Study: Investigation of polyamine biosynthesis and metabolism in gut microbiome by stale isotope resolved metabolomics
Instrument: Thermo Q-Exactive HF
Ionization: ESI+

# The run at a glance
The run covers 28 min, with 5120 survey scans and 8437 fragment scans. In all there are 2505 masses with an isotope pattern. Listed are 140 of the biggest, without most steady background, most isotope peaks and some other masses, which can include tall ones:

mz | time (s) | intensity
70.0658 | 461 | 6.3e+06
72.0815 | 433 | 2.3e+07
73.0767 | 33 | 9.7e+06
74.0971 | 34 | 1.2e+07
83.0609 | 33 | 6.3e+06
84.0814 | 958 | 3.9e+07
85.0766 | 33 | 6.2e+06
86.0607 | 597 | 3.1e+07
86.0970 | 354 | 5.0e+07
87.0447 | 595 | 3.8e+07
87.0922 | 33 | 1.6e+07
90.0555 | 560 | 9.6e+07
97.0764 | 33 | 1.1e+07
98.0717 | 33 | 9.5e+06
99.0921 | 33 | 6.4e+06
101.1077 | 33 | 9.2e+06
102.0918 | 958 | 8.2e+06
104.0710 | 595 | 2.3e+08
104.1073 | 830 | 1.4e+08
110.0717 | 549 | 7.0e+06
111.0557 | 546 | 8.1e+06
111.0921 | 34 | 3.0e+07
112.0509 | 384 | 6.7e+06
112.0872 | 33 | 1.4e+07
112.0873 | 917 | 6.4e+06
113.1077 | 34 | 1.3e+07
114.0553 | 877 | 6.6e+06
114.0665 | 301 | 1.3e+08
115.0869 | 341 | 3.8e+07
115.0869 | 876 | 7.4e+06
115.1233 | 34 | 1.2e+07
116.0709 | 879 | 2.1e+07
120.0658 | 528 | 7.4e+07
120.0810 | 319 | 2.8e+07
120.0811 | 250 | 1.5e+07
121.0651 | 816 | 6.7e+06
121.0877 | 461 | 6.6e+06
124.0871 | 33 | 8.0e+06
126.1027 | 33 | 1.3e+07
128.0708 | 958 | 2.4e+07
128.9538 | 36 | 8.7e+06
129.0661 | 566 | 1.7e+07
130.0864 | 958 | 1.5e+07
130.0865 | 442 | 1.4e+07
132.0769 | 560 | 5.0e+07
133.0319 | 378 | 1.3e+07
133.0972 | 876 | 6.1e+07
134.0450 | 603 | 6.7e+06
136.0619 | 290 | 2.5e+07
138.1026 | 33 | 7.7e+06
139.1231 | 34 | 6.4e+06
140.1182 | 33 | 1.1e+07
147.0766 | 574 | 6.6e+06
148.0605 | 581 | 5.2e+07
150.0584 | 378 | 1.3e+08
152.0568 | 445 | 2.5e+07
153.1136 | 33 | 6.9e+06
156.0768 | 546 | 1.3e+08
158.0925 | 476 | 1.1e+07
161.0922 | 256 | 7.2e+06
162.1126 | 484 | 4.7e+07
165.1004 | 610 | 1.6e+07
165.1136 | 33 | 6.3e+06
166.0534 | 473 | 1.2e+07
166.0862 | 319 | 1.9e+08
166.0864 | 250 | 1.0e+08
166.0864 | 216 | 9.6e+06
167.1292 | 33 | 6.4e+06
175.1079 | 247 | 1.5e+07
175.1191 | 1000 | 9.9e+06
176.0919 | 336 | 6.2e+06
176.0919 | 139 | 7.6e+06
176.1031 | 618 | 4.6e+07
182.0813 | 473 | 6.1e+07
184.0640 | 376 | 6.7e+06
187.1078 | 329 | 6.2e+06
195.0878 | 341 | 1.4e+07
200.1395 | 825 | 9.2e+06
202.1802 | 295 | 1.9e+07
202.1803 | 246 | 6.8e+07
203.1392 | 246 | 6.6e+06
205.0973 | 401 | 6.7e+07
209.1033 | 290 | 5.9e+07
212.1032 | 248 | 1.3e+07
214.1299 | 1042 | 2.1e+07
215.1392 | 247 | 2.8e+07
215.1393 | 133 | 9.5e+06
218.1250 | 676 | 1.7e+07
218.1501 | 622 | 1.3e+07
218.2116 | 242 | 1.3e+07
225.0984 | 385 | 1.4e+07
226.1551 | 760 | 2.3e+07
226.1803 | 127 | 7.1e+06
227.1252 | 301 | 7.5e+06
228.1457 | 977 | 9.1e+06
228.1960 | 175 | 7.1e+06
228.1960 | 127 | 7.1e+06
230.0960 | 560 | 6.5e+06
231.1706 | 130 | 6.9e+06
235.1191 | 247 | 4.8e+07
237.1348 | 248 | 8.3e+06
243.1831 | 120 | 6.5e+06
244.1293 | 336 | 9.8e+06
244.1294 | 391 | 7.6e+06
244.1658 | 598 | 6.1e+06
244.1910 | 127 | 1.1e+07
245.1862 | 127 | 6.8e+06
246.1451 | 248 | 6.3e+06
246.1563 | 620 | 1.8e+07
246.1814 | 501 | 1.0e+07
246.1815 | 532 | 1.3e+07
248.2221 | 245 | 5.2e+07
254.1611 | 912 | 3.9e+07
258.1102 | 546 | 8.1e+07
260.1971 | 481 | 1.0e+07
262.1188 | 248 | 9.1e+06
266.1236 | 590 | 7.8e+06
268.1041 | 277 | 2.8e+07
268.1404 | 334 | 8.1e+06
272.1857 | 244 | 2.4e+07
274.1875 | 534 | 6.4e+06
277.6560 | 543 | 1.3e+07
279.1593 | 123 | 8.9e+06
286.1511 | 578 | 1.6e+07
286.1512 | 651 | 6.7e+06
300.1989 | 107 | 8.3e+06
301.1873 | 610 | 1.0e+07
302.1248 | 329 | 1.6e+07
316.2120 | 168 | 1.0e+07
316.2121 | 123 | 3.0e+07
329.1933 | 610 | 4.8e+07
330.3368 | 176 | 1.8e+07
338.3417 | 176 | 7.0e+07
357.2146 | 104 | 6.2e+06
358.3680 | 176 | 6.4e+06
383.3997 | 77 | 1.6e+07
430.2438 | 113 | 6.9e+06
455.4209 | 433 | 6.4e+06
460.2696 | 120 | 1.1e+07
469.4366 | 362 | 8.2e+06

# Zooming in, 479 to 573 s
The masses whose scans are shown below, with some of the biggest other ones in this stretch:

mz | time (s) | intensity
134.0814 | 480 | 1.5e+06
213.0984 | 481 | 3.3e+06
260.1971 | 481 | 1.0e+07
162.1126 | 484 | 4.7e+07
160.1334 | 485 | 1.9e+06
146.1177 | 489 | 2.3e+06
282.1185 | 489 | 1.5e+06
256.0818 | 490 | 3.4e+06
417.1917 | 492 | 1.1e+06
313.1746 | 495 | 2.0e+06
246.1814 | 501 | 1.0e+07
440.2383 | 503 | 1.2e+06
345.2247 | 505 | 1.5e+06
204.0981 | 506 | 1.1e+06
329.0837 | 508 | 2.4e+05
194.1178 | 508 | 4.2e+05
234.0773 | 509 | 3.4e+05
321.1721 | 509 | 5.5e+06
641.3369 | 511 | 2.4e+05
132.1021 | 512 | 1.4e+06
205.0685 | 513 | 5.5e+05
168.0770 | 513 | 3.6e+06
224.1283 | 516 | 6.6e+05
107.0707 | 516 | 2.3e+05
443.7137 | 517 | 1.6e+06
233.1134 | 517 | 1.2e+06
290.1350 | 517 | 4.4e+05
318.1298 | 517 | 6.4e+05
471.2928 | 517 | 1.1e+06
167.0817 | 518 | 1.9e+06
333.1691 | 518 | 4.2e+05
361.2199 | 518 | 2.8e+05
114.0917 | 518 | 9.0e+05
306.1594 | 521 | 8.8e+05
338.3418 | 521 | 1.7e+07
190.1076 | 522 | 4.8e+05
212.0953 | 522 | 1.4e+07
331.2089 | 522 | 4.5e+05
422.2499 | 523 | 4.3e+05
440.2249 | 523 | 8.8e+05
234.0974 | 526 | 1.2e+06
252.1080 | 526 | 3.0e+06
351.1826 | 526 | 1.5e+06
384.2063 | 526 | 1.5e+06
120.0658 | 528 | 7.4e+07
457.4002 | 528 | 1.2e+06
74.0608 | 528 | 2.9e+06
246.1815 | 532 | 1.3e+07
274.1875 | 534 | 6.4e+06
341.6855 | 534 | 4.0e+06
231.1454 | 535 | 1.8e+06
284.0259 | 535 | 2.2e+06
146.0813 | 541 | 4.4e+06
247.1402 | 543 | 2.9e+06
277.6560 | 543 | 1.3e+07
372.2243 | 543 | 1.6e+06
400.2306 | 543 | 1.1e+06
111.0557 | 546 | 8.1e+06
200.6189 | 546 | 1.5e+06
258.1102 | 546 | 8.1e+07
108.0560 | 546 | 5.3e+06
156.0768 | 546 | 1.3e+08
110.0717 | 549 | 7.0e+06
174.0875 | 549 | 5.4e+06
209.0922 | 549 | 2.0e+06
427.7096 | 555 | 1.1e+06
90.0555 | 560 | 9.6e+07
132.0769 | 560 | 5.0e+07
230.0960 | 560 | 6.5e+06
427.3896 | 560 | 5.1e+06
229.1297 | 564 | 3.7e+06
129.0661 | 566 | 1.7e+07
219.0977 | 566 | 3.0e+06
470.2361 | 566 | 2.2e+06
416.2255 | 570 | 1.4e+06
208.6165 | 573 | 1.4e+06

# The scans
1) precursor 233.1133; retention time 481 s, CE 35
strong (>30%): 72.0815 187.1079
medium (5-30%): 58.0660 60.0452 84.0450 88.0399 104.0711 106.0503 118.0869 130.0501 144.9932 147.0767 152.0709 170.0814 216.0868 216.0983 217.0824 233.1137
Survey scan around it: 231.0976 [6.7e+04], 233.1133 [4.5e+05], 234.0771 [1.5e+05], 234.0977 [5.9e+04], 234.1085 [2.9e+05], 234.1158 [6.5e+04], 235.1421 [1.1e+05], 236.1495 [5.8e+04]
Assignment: Ion C9H17N2O5+, likely [M+H]+ of C9H16N2O5; structure open. Class: Carboxylic acids and derivatives.
Annotated peaks: 58.0660 C3H8N+; 60.0452 C2H6NO+; 72.0815 C4H10N+; 84.0450 C4H6NO+; 88.0399 C3H6NO2+; 104.0711 C4H10NO2+; 106.0503 C3H8NO3+; 118.0869 C5H12NO2+; 130.0501 C5H8NO3+; 147.0767 C5H11N2O3+; 152.0709 C8H10NO2+; 170.0814 C8H12NO3+; 187.1079 C8H15N2O3+; 216.0868 C9H14NO5+; 217.0824 C8H13N2O5+; 233.1137 C9H17N2O5+ precursor

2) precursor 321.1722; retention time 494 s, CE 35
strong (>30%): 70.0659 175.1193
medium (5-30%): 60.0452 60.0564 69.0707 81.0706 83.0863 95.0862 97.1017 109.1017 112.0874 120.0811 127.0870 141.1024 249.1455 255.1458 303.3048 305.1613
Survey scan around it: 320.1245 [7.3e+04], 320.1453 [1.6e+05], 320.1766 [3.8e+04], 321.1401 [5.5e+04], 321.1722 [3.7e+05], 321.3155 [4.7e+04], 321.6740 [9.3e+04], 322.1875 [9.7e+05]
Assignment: Low-mass fragments fit 141.1024 C7H13N2O+, 127.0870 C6H11N2O+, 120.0811 C8H10N+, 112.0874 C5H10N3+, 109.1017 C8H13+, 97.1017 C7H13+, 95.0862 C7H11+, 83.0863 C6H11+, 81.0706 C6H9+, 70.0659 C4H8N+, 69.0707 C5H9+. No confident formula. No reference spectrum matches.

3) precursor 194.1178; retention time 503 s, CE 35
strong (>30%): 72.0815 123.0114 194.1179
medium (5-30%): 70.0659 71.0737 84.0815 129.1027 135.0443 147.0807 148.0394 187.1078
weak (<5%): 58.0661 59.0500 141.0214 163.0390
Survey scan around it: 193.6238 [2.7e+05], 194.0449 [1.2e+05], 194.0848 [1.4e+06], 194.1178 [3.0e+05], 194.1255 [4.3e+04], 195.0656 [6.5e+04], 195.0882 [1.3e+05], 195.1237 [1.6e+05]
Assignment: Low-mass fragments fit 84.0815 C5H10N+, 72.0815 C4H10N+, 70.0659 C4H8N+. No confident formula. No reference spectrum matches. The spectrum may be mixed.

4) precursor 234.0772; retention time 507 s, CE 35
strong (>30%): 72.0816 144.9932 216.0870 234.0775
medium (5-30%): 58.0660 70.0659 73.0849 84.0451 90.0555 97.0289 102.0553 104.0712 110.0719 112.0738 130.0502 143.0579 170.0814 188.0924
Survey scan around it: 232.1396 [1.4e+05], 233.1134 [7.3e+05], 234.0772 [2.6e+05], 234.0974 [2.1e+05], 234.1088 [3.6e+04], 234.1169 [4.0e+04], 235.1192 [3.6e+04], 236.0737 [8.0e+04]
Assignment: Composition C7H17NNaO4S+; not identified further. Another ion of the same compound would help confirm this.
Annotated peaks: 58.0660 C3H8N+; 70.0659 C4H8N+; 72.0816 C4H10N+; 84.0451 C4H6NO+; 90.0555 C3H8NO2+; 97.0289 C5H5O2+; 102.0553 C4H8NO2+; 104.0712 C4H10NO2+; 112.0738 C4H11NNaO+; 130.0502 C5H8NO3+; 144.9932 C3H6NaO3S+; 234.0775 C7H17NNaO4S+ precursor

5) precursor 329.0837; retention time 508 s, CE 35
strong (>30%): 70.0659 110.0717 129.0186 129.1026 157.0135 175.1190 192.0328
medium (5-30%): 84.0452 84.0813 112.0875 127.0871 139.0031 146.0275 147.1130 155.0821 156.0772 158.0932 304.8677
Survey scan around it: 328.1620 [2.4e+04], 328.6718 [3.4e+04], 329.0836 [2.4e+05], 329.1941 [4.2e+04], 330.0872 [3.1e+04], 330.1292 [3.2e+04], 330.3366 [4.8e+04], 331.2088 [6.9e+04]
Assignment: Low-mass fragments fit 129.0186 C5H5O4+, 127.0871 C6H11N2O+, 112.0875 C5H10N3+, 110.0717 C5H8N3+, 84.0813 C5H10N+, 84.0452 C4H6NO+, 70.0659 C4H8N+. No confident formula. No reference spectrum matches.

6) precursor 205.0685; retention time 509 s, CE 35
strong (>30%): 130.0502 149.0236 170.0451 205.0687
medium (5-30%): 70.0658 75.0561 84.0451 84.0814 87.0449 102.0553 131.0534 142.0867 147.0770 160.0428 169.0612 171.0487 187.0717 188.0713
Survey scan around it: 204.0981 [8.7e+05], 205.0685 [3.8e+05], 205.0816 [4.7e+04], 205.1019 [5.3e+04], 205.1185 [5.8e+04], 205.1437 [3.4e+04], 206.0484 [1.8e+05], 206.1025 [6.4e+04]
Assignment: Composition C6H14NaO6+; not identified further. Another ion of the same compound would help confirm this. Much of the strong signal is not assigned to this ion.

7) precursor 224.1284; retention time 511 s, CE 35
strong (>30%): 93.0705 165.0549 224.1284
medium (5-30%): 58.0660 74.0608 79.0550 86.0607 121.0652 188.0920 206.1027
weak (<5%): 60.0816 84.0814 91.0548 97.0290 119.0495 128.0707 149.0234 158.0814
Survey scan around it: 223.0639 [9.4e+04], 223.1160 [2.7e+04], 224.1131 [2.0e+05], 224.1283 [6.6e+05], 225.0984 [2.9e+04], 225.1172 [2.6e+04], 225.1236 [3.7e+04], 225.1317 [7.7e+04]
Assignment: Composition C12H18NO3+; not identified further.
Annotated peaks: 58.0660 C3H8N+; 60.0816 C3H10N+; 74.0608 C3H8NO+; 79.0550 C6H7+; 84.0814 C5H10N+; 86.0607 C4H8NO+; 91.0548 C7H7+; 93.0705 C7H9+; 97.0290 C5H5O2+; 119.0495 C8H7O+; 121.0652 C8H9O+; 128.0707 C6H10NO2+; 158.0814 C7H12NO3+; 165.0549 C9H9O3+; 224.1284 C12H18NO3+ precursor

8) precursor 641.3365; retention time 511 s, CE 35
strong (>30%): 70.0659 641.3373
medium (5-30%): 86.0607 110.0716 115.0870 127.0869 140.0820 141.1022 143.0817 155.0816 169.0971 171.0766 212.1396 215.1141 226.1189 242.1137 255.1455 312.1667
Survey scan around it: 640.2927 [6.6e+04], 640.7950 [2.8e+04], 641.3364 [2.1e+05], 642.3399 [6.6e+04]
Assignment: Ion C26H45N10O9+, likely [M+H]+ of C26H44N10O9; structure open. Class: Polypeptides.
Annotated peaks: 70.0659 C4H8N+; 86.0607 C4H8NO+; 110.0716 C5H8N3+; 115.0870 C5H11N2O+; 127.0869 C6H11N2O+; 140.0820 C6H10N3O+; 141.1022 C7H13N2O+; 143.0817 C6H11N2O2+; 155.0816 C7H11N2O2+; 169.0971 C8H13N2O2+; 171.0766 C7H11N2O3+; 212.1396 C10H18N3O2+; 215.1141 C8H15N4O3+; 226.1189 C10H16N3O3+; 242.1137 C10H16N3O4+; 312.1667 C12H26NO8+; 641.3373 C26H45N10O9+ precursor

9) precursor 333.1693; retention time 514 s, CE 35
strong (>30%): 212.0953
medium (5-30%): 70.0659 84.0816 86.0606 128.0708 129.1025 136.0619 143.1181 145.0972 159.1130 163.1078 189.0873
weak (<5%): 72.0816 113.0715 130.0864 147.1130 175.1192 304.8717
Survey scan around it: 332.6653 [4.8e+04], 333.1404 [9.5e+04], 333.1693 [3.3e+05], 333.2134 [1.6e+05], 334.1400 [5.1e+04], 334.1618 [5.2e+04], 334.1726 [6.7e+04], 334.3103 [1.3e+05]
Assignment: Low-mass fragments fit 159.1130 C7H15N2O2+, 145.0972 C6H13N2O2+, 143.1181 C7H15N2O+, 129.1025 C6H13N2O+, 128.0708 C6H10NO2+, 86.0606 C4H8NO+, 84.0816 C5H10N+, 70.0659 C4H8N+. No confident formula. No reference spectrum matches. The spectrum may be mixed.

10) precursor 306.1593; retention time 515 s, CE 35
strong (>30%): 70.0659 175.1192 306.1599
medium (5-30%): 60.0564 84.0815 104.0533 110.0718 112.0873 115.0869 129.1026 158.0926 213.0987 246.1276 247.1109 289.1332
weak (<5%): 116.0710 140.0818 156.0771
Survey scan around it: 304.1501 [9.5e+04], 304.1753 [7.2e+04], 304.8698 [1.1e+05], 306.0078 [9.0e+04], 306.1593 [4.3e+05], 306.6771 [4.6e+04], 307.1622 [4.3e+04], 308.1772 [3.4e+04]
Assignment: Ion C11H24N5O3S+, likely [M+H]+ of C11H23N5O3S; structure open. Class: Carboxylic acids and derivatives.
Chance of each structure for C11H23N5O3S [M+H]+: Arginylmethionine, CSCCC(NC(=O)C(N)CCCNC(=N)N)C(=O)O: 0.32; methionylarginine, CSCCC(N)C(=O)NC(CCCNC(=N)N)C(=O)O: 0.05; other: 0.63
Annotated peaks: 70.0659 C4H8N+; 84.0815 C5H10N+; 104.0533 C4H10NS+; 110.0718 C5H8N3+; 112.0873 C5H10N3+; 115.0869 C5H11N2O+; 116.0710 C5H10NO2+; 129.1026 C6H13N2O+; 140.0818 C6H10N3O+; 156.0771 C6H10N3O2+; 158.0926 C6H12N3O2+; 175.1192 C6H15N4O2+; 213.0987 C8H13N4O3+; 246.1276 C10H20N3O2S+; 289.1332 C11H21N4O3S+; 306.1599 C11H24N5O3S+ precursor

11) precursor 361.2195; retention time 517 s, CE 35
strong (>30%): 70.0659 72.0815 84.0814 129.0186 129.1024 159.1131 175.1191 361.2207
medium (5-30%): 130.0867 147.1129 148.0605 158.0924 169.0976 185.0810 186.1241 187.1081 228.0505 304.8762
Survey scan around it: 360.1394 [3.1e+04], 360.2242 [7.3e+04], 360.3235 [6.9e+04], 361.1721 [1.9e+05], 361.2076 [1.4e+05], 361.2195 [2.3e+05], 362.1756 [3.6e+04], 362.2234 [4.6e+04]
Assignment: Best ion formula, uncertain: C14H29N6O5+. The spectrum may be mixed.
Chance of each structure for C14H28N6O5 [M+H]+: Ser-Val-Arg, CC(C)C(NC(=O)C(N)CO)C(=O)NC(CCCN=C(N)N)C(=O)O: 0.07; Val-Ser-Arg, CC(C)C(N)C(=O)NC(CO)C(=O)NC(CCCN=C(N)N)C(=O)O: 0.04; other: 0.89
Annotated peaks: 70.0659 C4H8N+; 72.0815 C4H10N+; 84.0814 C5H10N+; 129.0186 C5H5O4+; 129.1024 C6H13N2O+; 130.0867 C6H12NO2+; 147.1129 C6H15N2O2+; 148.0605 C5H10NO4+; 158.0924 C6H12N3O2+; 159.1131 C7H15N2O2+; 169.0976 C8H13N2O2+; 175.1191 C6H15N4O2+; 185.0810 C9H13O4+; 186.1241 C8H16N3O2+; 187.1081 C8H15N2O3+; 361.2207 C14H29N6O5+ precursor

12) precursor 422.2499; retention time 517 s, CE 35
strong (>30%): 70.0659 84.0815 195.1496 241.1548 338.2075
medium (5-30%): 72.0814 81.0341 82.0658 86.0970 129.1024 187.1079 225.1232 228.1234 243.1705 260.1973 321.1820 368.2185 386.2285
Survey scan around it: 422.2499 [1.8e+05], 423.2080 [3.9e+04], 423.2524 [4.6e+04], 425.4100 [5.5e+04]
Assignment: Ion C18H36N3O8+, likely [M+H]+ of C18H35N3O8; structure open. Class: Carboxylic acids and derivatives.
Annotated peaks: 70.0659 C4H8N+; 72.0814 C4H10N+; 81.0341 C5H5O+; 82.0658 C5H8N+; 84.0815 C5H10N+; 86.0970 C5H12N+; 129.1024 C6H13N2O+; 187.1079 C8H15N2O3+; 195.1496 C11H19N2O+; 228.1234 C11H18NO4+; 241.1548 C12H21N2O3+; 243.1705 C12H23N2O3+; 260.1973 C12H26N3O3+; 321.1820 C17H25N2O4+; 368.2185 C18H30N3O5+

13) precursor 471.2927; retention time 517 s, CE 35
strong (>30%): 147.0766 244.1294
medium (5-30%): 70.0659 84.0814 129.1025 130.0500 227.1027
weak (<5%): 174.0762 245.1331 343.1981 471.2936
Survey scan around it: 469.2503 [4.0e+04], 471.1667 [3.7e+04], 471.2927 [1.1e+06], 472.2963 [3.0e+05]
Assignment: Composition C21H39N6O6+; not identified further. Class: Carboxylic acids and derivatives.
Annotated peaks: 70.0659 C4H8N+; 84.0814 C5H10N+; 129.1025 C6H13N2O+; 130.0500 C5H8NO3+; 147.0766 C5H11N2O3+; 227.1027 C10H15N2O4+; 244.1294 C10H18N3O4+; 471.2936 C21H39N6O6+ precursor

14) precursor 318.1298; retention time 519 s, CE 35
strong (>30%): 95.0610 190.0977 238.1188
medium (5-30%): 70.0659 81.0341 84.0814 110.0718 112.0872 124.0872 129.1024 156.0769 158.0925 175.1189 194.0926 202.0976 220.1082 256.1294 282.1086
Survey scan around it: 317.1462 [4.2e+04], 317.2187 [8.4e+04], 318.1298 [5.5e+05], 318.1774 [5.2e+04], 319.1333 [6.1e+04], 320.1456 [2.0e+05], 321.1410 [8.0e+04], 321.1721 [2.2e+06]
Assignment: Ion C12H20N3O7+, likely [M+H]+ of C12H19N3O7; structure open. Class: Carboxylic acids and derivatives.
Chance of each structure for C12H19N3O7 [M+H]+: <small>D</small>-Fructose-<small>L</small>-histidine, O=C(O)C(Cc1cnc[nH]1)NCC(=O)C(O)C(O)C(O)CO: 0.20; N-(1-Deoxy-1-fructosyl)histidine, O=C(O)C(Cc1c[nH]cn1)NCC1(O)OC(CO)C(O)C1O: 0.12; O=C(O)C(Cc1cnc[nH]1)NCC1(O)OCC(O)C(O)C1O: 0.05; other: 0.63
Annotated peaks: 70.0659 C4H8N+; 81.0341 C5H5O+; 84.0814 C5H10N+; 95.0610 C5H7N2+; 110.0718 C5H8N3+; 112.0872 C5H10N3+; 124.0872 C6H10N3+; 129.1024 C6H13N2O+; 156.0769 C6H10N3O2+; 158.0925 C6H12N3O2+; 190.0977 C10H12N3O+; 194.0926 C9H12N3O2+; 202.0976 C11H12N3O+; 220.1082 C11H14N3O2+; 238.1188 C11H16N3O3+; 256.1294 C11H18N3O4+

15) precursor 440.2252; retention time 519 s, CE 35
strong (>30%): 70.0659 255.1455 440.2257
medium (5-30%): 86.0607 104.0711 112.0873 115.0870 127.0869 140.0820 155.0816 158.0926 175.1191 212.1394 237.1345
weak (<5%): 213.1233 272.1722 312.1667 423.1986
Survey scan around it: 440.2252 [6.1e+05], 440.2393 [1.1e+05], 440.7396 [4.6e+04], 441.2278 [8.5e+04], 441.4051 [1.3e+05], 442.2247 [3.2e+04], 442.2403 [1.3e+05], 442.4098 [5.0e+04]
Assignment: Ion C18H30N7O6+, likely [M+H]+ of C18H29N7O6; structure open. Class: Polypeptides.
Chance of each structure for C18H29N7O6 [M+H]+: N=C(N)NCCCC(NC(=O)C1CCCN1C(=O)CNC(=O)C1CCC(=O)N1)C(=O)O (in silico): 0.11; other: 0.89
Annotated peaks: 70.0659 C4H8N+; 86.0607 C4H8NO+; 104.0711 C4H10NO2+; 112.0873 C5H10N3+; 115.0870 C5H11N2O+; 127.0869 C6H11N2O+; 140.0820 C6H10N3O+; 155.0816 C7H11N2O2+; 158.0926 C6H12N3O2+; 175.1191 C6H15N4O2+; 212.1394 C10H18N3O2+; 213.1233 C10H17N2O3+; 237.1345 C10H21O6+; 255.1455 C11H19N4O3+; 272.1722 C11H22N5O3+; 440.2257 C18H30N7O6+ precursor

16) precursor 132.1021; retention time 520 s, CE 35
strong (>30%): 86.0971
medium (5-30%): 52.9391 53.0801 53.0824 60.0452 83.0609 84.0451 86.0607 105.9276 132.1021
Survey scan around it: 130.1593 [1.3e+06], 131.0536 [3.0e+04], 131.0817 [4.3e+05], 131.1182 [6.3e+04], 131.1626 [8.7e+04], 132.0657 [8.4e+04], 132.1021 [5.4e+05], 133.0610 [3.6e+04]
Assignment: Ion C6H14NO2+, likely [M+H]+ of C6H13NO2; structure open. Class: Carboxylic acids and derivatives.
Chance of each structure for C6H13NO2 [M+H]+: Leucine, CC(C)CC(N)C(=O)O: 0.22; 2-(propylamino)propanoic acid, CCCNC(C)C(=O)O: 0.04; Isoleucine, CCC(C)C(N)C(=O)O: 0.04; other: 0.70
Annotated peaks: 60.0452 C2H6NO+; 84.0451 C4H6NO+; 86.0607 C4H8NO+; 86.0971 C5H12N+; 132.1021 C6H14NO2+ precursor

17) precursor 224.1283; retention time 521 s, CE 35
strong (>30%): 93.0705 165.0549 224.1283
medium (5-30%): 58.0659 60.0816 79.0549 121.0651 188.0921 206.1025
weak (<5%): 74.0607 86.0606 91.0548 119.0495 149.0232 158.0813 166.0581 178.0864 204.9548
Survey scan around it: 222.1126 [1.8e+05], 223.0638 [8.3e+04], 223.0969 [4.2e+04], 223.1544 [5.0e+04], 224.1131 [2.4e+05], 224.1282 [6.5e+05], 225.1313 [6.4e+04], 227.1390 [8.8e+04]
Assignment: Composition C12H18NO3+; not identified further.
Annotated peaks: 58.0659 C3H8N+; 60.0816 C3H10N+; 74.0607 C3H8NO+; 79.0549 C6H7+; 86.0606 C4H8NO+; 91.0548 C7H7+; 93.0705 C7H9+; 119.0495 C8H7O+; 121.0651 C8H9O+; 158.0813 C7H12NO3+; 165.0549 C9H9O3+; 224.1283 C12H18NO3+ precursor

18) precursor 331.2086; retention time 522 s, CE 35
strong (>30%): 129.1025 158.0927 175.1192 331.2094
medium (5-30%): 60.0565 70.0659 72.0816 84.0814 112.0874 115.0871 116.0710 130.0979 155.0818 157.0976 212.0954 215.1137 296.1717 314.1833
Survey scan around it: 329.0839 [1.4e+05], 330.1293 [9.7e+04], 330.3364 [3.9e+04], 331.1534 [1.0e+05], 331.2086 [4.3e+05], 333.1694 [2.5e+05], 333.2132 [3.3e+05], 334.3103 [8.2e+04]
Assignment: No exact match. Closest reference: Valylarginine, CC(C)C(N)C(=O)NC(CCCN=C(N)N)C(=O)O ([M+H]+ 274.1874), shifted by +57.0215 (+C2H3NO). Ion C13H27N6O4+, neutral C13H26N6O4. Treat the relationship as a lead only.
Annotated peaks: 70.0659 C4H8N+; 72.0816 C4H10N+; 84.0814 C5H10N+; 112.0874 C5H10N3+; 115.0871 C5H11N2O+; 116.0710 C5H10NO2+; 129.1025 C6H13N2O+; 130.0979 C5H12N3O+; 155.0818 C7H11N2O2+; 158.0927 C6H12N3O2+; 175.1192 C6H15N4O2+; 314.1833 C13H24N5O4+; 331.2094 C13H27N6O4+ precursor

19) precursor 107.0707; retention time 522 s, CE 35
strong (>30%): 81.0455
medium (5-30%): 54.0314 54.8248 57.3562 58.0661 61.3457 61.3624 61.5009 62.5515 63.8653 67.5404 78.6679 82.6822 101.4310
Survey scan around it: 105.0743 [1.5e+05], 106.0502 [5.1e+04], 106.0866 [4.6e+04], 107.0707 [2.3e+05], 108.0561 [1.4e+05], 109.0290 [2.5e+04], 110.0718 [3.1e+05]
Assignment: Best ion formula, uncertain: C4H11O3+. Possibly formed in the source. Much of the strong signal is not assigned to this ion.

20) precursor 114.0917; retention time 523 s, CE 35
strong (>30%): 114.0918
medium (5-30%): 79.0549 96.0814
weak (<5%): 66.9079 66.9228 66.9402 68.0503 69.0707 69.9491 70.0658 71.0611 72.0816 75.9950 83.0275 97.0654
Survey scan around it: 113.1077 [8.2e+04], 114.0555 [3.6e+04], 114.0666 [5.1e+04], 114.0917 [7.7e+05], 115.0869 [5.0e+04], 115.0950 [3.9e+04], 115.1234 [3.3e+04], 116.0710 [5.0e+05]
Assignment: Composition C6H12NO+; not identified further.
Annotated peaks: 68.0503 C4H6N+; 69.0707 C5H9+; 70.0658 C4H8N+; 72.0816 C4H10N+; 79.0549 C6H7+; 96.0814 C6H10N+; 97.0654 C6H9O+; 114.0918 C6H12NO+ precursor

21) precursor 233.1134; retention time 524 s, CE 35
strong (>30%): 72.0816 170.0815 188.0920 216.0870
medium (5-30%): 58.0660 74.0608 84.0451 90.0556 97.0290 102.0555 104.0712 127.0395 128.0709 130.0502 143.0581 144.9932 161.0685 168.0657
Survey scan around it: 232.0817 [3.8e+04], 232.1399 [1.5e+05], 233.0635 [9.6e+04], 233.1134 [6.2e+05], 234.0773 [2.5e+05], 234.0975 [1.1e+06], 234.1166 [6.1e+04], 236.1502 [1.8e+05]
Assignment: Composition C9H17N2O5+; not identified further. Class: Carboxylic acids and derivatives.
Annotated peaks: 58.0660 C3H8N+; 72.0816 C4H10N+; 74.0608 C3H8NO+; 84.0451 C4H6NO+; 90.0556 C3H8NO2+; 97.0290 C5H5O2+; 102.0555 C4H8NO2+; 104.0712 C4H10NO2+; 127.0395 C6H7O3+; 128.0709 C6H10NO2+; 130.0502 C5H8NO3+; 168.0657 C8H10NO3+; 170.0815 C8H12NO3+; 188.0920 C8H14NO4+; 216.0870 C9H14NO5+

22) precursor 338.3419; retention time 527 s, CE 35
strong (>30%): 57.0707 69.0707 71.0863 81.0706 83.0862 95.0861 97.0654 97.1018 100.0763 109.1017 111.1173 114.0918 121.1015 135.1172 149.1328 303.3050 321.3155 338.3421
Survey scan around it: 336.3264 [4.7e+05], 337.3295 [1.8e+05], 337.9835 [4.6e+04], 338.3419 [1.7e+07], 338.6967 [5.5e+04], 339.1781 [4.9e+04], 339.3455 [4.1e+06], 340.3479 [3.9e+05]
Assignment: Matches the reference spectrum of FA 22:1 amide: C22H43NO, ion [M+H]+. Compound class: fatty acid amide.
Annotated peaks: 57.0707 C4H9+; 69.0707 C5H9+; 71.0863 C5H11+; 81.0706 C6H9+; 83.0862 C6H11+; 95.0861 C7H11+; 97.0654 C6H9O+; 97.1018 C7H13+; 100.0763 C5H10NO+; 109.1017 C8H13+; 111.1173 C8H15+; 114.0918 C6H12NO+; 121.1015 C9H13+; 135.1172 C10H15+; 149.1328 C11H17+; 303.3050 C22H39+; 321.3155 C22H41O+; 338.3421 C22H44NO+ precursor

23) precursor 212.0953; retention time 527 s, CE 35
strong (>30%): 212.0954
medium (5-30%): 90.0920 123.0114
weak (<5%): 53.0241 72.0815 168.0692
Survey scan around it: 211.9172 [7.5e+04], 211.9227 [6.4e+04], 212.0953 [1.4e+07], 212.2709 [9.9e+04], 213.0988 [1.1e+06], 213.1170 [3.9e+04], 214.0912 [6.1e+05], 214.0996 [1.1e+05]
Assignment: Composition C7H18NO4S+; not identified further. Class: Organic sulfonic acids and derivatives.
Annotated peaks: 72.0815 C4H10N+; 90.0920 C4H12NO+; 123.0114 C3H7O3S+; 168.0692 C5H14NO3S+; 212.0954 C7H18NO4S+ precursor

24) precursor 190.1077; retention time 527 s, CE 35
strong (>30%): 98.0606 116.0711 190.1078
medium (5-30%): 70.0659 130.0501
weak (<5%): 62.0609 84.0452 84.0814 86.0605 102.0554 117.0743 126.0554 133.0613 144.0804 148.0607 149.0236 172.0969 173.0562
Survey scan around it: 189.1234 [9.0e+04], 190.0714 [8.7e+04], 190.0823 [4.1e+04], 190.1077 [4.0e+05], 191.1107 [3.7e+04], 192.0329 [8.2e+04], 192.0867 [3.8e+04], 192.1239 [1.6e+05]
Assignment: Composition C8H16NO4+; not identified further. Class: Carboxylic acids and derivatives.
Annotated peaks: 70.0659 C4H8N+; 84.0814 C5H10N+; 98.0606 C5H8NO+; 116.0711 C5H10NO2+; 126.0554 C6H8NO2+; 130.0501 C5H8NO3+; 172.0969 C8H14NO3+; 190.1078 C8H16NO4+ precursor

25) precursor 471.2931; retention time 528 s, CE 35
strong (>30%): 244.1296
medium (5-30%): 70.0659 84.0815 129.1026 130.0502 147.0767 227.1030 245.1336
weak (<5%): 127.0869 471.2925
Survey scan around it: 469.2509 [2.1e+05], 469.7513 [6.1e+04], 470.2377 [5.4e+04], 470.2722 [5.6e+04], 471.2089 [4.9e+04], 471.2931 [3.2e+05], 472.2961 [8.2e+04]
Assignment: Composition C21H39N6O6+; not identified further. Class: Carboxylic acids and derivatives.
Annotated peaks: 70.0659 C4H8N+; 84.0815 C5H10N+; 129.1026 C6H13N2O+; 130.0502 C5H8NO3+; 147.0767 C5H11N2O3+; 227.1030 C10H15N2O4+; 244.1296 C10H18N3O4+; 471.2925 C21H39N6O6+ precursor

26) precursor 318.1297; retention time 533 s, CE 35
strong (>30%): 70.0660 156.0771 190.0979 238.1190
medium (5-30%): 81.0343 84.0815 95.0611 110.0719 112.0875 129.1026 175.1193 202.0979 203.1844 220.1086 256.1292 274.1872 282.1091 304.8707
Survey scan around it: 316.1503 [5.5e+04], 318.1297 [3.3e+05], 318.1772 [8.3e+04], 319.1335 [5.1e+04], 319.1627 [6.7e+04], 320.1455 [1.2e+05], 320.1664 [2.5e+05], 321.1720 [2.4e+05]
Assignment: Ion C12H20N3O7+, likely [M+H]+ of C12H19N3O7; structure open. Class: Carboxylic acids and derivatives.
Chance of each structure for C12H19N3O7 [M+H]+: <small>D</small>-Fructose-<small>L</small>-histidine, O=C(O)C(Cc1cnc[nH]1)NCC(=O)C(O)C(O)C(O)CO: 0.19; N-(1-Deoxy-1-fructosyl)histidine, O=C(O)C(Cc1c[nH]cn1)NCC1(O)OC(CO)C(O)C1O: 0.12; O=C(O)C(Cc1cnc[nH]1)NCC1(O)OCC(O)C(O)C1O: 0.05; other: 0.64
Annotated peaks: 70.0660 C4H8N+; 81.0343 C5H5O+; 84.0815 C5H10N+; 95.0611 C5H7N2+; 110.0719 C5H8N3+; 112.0875 C5H10N3+; 129.1026 C6H13N2O+; 156.0771 C6H10N3O2+; 190.0979 C10H12N3O+; 202.0979 C11H12N3O+; 220.1086 C11H14N3O2+; 238.1190 C11H16N3O3+; 282.1091 C12H16N3O5+

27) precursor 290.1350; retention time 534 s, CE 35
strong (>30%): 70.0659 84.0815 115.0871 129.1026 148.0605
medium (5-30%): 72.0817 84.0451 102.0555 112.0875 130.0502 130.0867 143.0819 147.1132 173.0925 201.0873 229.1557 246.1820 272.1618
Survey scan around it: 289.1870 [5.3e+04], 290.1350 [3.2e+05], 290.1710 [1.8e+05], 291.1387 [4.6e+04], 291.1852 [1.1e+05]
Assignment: Ion C11H20N3O6+, likely [M+H]+ of C11H19N3O6; structure open.
Chance of each structure for C11H19N3O6 [M+H]+: Ala-Ala-Glu, CC(N)C(=O)NC(C)C(=O)NC(CCC(=O)O)C(=O)O: 0.15; other: 0.85
Annotated peaks: 70.0659 C4H8N+; 72.0817 C4H10N+; 84.0451 C4H6NO+; 84.0815 C5H10N+; 102.0555 C4H8NO2+; 112.0875 C5H10N3+; 115.0871 C5H11N2O+; 129.1026 C6H13N2O+; 130.0502 C5H8NO3+; 130.0867 C6H12NO2+; 143.0819 C6H11N2O2+; 147.1132 C6H15N2O2+; 148.0605 C5H10NO4+; 173.0925 C7H13N2O3+; 201.0873 C8H13N2O4+

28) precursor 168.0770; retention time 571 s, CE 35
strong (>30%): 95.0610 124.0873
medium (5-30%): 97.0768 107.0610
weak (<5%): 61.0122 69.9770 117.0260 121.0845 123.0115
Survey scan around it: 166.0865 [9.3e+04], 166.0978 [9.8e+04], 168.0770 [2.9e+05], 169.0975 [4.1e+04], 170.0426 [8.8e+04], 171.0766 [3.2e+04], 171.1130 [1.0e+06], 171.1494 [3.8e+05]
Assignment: Likely Spinacine, O=C(O)C1Cc2[nH]cnc2CN1 (C7H9N3O2, [M+H]+).
Chance of each structure for C7H9N3O2 [M+H]+: Spinacine, O=C(O)C1Cc2[nH]cnc2CN1: 0.75; other: 0.25
Annotated peaks: 95.0610 C5H7N2+; 97.0768 C5H9N2+; 107.0610 C6H7N2+; 124.0873 C6H10N3+

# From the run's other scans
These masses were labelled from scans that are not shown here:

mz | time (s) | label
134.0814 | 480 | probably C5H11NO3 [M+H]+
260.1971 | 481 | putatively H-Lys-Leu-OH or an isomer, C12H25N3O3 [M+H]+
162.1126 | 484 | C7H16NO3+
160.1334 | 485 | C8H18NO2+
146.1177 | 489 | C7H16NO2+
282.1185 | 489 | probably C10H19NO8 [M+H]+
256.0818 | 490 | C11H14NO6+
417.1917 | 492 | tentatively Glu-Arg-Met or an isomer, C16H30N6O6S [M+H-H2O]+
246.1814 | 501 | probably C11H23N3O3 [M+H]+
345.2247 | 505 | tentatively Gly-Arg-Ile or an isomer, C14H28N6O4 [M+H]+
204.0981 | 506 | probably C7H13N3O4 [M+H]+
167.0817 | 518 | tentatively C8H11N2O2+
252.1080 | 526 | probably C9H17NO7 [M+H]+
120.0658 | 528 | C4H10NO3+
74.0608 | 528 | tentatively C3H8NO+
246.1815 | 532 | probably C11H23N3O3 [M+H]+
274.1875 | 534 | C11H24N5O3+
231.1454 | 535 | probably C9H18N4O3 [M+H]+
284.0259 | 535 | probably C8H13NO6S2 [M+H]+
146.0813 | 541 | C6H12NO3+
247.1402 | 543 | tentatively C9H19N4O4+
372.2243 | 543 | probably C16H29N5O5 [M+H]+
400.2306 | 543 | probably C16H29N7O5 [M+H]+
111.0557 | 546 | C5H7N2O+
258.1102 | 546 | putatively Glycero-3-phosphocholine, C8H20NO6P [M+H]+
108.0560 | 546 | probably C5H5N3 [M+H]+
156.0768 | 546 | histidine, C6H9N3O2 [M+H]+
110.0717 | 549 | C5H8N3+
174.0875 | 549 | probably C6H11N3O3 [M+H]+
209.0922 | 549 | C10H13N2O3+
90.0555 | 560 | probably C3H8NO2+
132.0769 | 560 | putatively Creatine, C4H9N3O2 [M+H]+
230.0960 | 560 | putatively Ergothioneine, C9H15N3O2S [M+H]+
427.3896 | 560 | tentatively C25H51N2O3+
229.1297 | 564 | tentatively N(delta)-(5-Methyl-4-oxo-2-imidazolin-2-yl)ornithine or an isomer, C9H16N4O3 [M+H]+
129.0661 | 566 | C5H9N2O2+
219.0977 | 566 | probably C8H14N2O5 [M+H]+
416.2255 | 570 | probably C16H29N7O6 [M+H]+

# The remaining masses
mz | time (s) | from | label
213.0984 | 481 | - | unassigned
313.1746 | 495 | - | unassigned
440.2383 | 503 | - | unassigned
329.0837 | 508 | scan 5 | unassigned
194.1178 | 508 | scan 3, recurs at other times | unassigned (perhaps background, or a peak's tail)
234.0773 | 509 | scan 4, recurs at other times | probably C7H17NNaO4S+ (perhaps background, or a peak's tail)
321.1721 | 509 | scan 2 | unassigned
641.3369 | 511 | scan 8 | probably C26H44N10O9 [M+H]+
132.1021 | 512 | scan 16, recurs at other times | probably C6H13NO2 [M+H]+ (perhaps background, or a peak's tail)
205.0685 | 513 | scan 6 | probably C6H14NaO6+ (the spectrum may be mixed)
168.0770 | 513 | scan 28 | likely Spinacine, C7H9N3O2 [M+H]+
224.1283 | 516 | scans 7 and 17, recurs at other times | C12H18NO3+ (perhaps background, or a peak's tail)
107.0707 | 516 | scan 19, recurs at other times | tentatively C4H11O3+ (the spectrum may be mixed) (perhaps background, or a peak's tail)
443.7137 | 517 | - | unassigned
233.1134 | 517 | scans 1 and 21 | probably C9H16N2O5 [M+H]+
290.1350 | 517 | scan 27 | probably C11H19N3O6 [M+H]+
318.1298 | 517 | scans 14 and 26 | probably C12H19N3O7 [M+H]+
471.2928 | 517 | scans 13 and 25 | C21H39N6O6+
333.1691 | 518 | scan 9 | unassigned
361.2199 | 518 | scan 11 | tentatively C14H29N6O5+ (the spectrum may be mixed)
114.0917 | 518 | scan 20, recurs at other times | C6H12NO+ (perhaps background, or a peak's tail)
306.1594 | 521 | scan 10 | probably C11H23N5O3S [M+H]+
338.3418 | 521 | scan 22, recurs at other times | putatively FA 22:1 amide, C22H43NO [M+H]+, usually a lab contaminant (perhaps background, or a peak's tail)
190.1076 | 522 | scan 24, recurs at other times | C8H16NO4+ (perhaps background, or a peak's tail)
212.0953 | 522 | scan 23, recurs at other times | C7H18NO4S+ (perhaps background, or a peak's tail)
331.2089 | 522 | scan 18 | probably C13H26N6O4 [M+H]+
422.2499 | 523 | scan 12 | probably C18H35N3O8 [M+H]+
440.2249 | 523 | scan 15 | probably C18H29N7O6 [M+H]+
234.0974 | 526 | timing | probably [M+H-H2O]+ of the molecule that gives 252.1080 (C9H17NO7)
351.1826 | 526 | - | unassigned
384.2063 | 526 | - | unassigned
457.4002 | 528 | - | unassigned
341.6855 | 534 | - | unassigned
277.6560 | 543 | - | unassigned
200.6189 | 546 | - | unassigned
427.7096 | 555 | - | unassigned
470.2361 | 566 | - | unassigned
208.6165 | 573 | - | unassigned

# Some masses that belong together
- At 526 s, 2 masses probably come from one molecule, C9H17NO7: 252.1080 [M+H]+ and 234.0974 [M+H-H2O]+.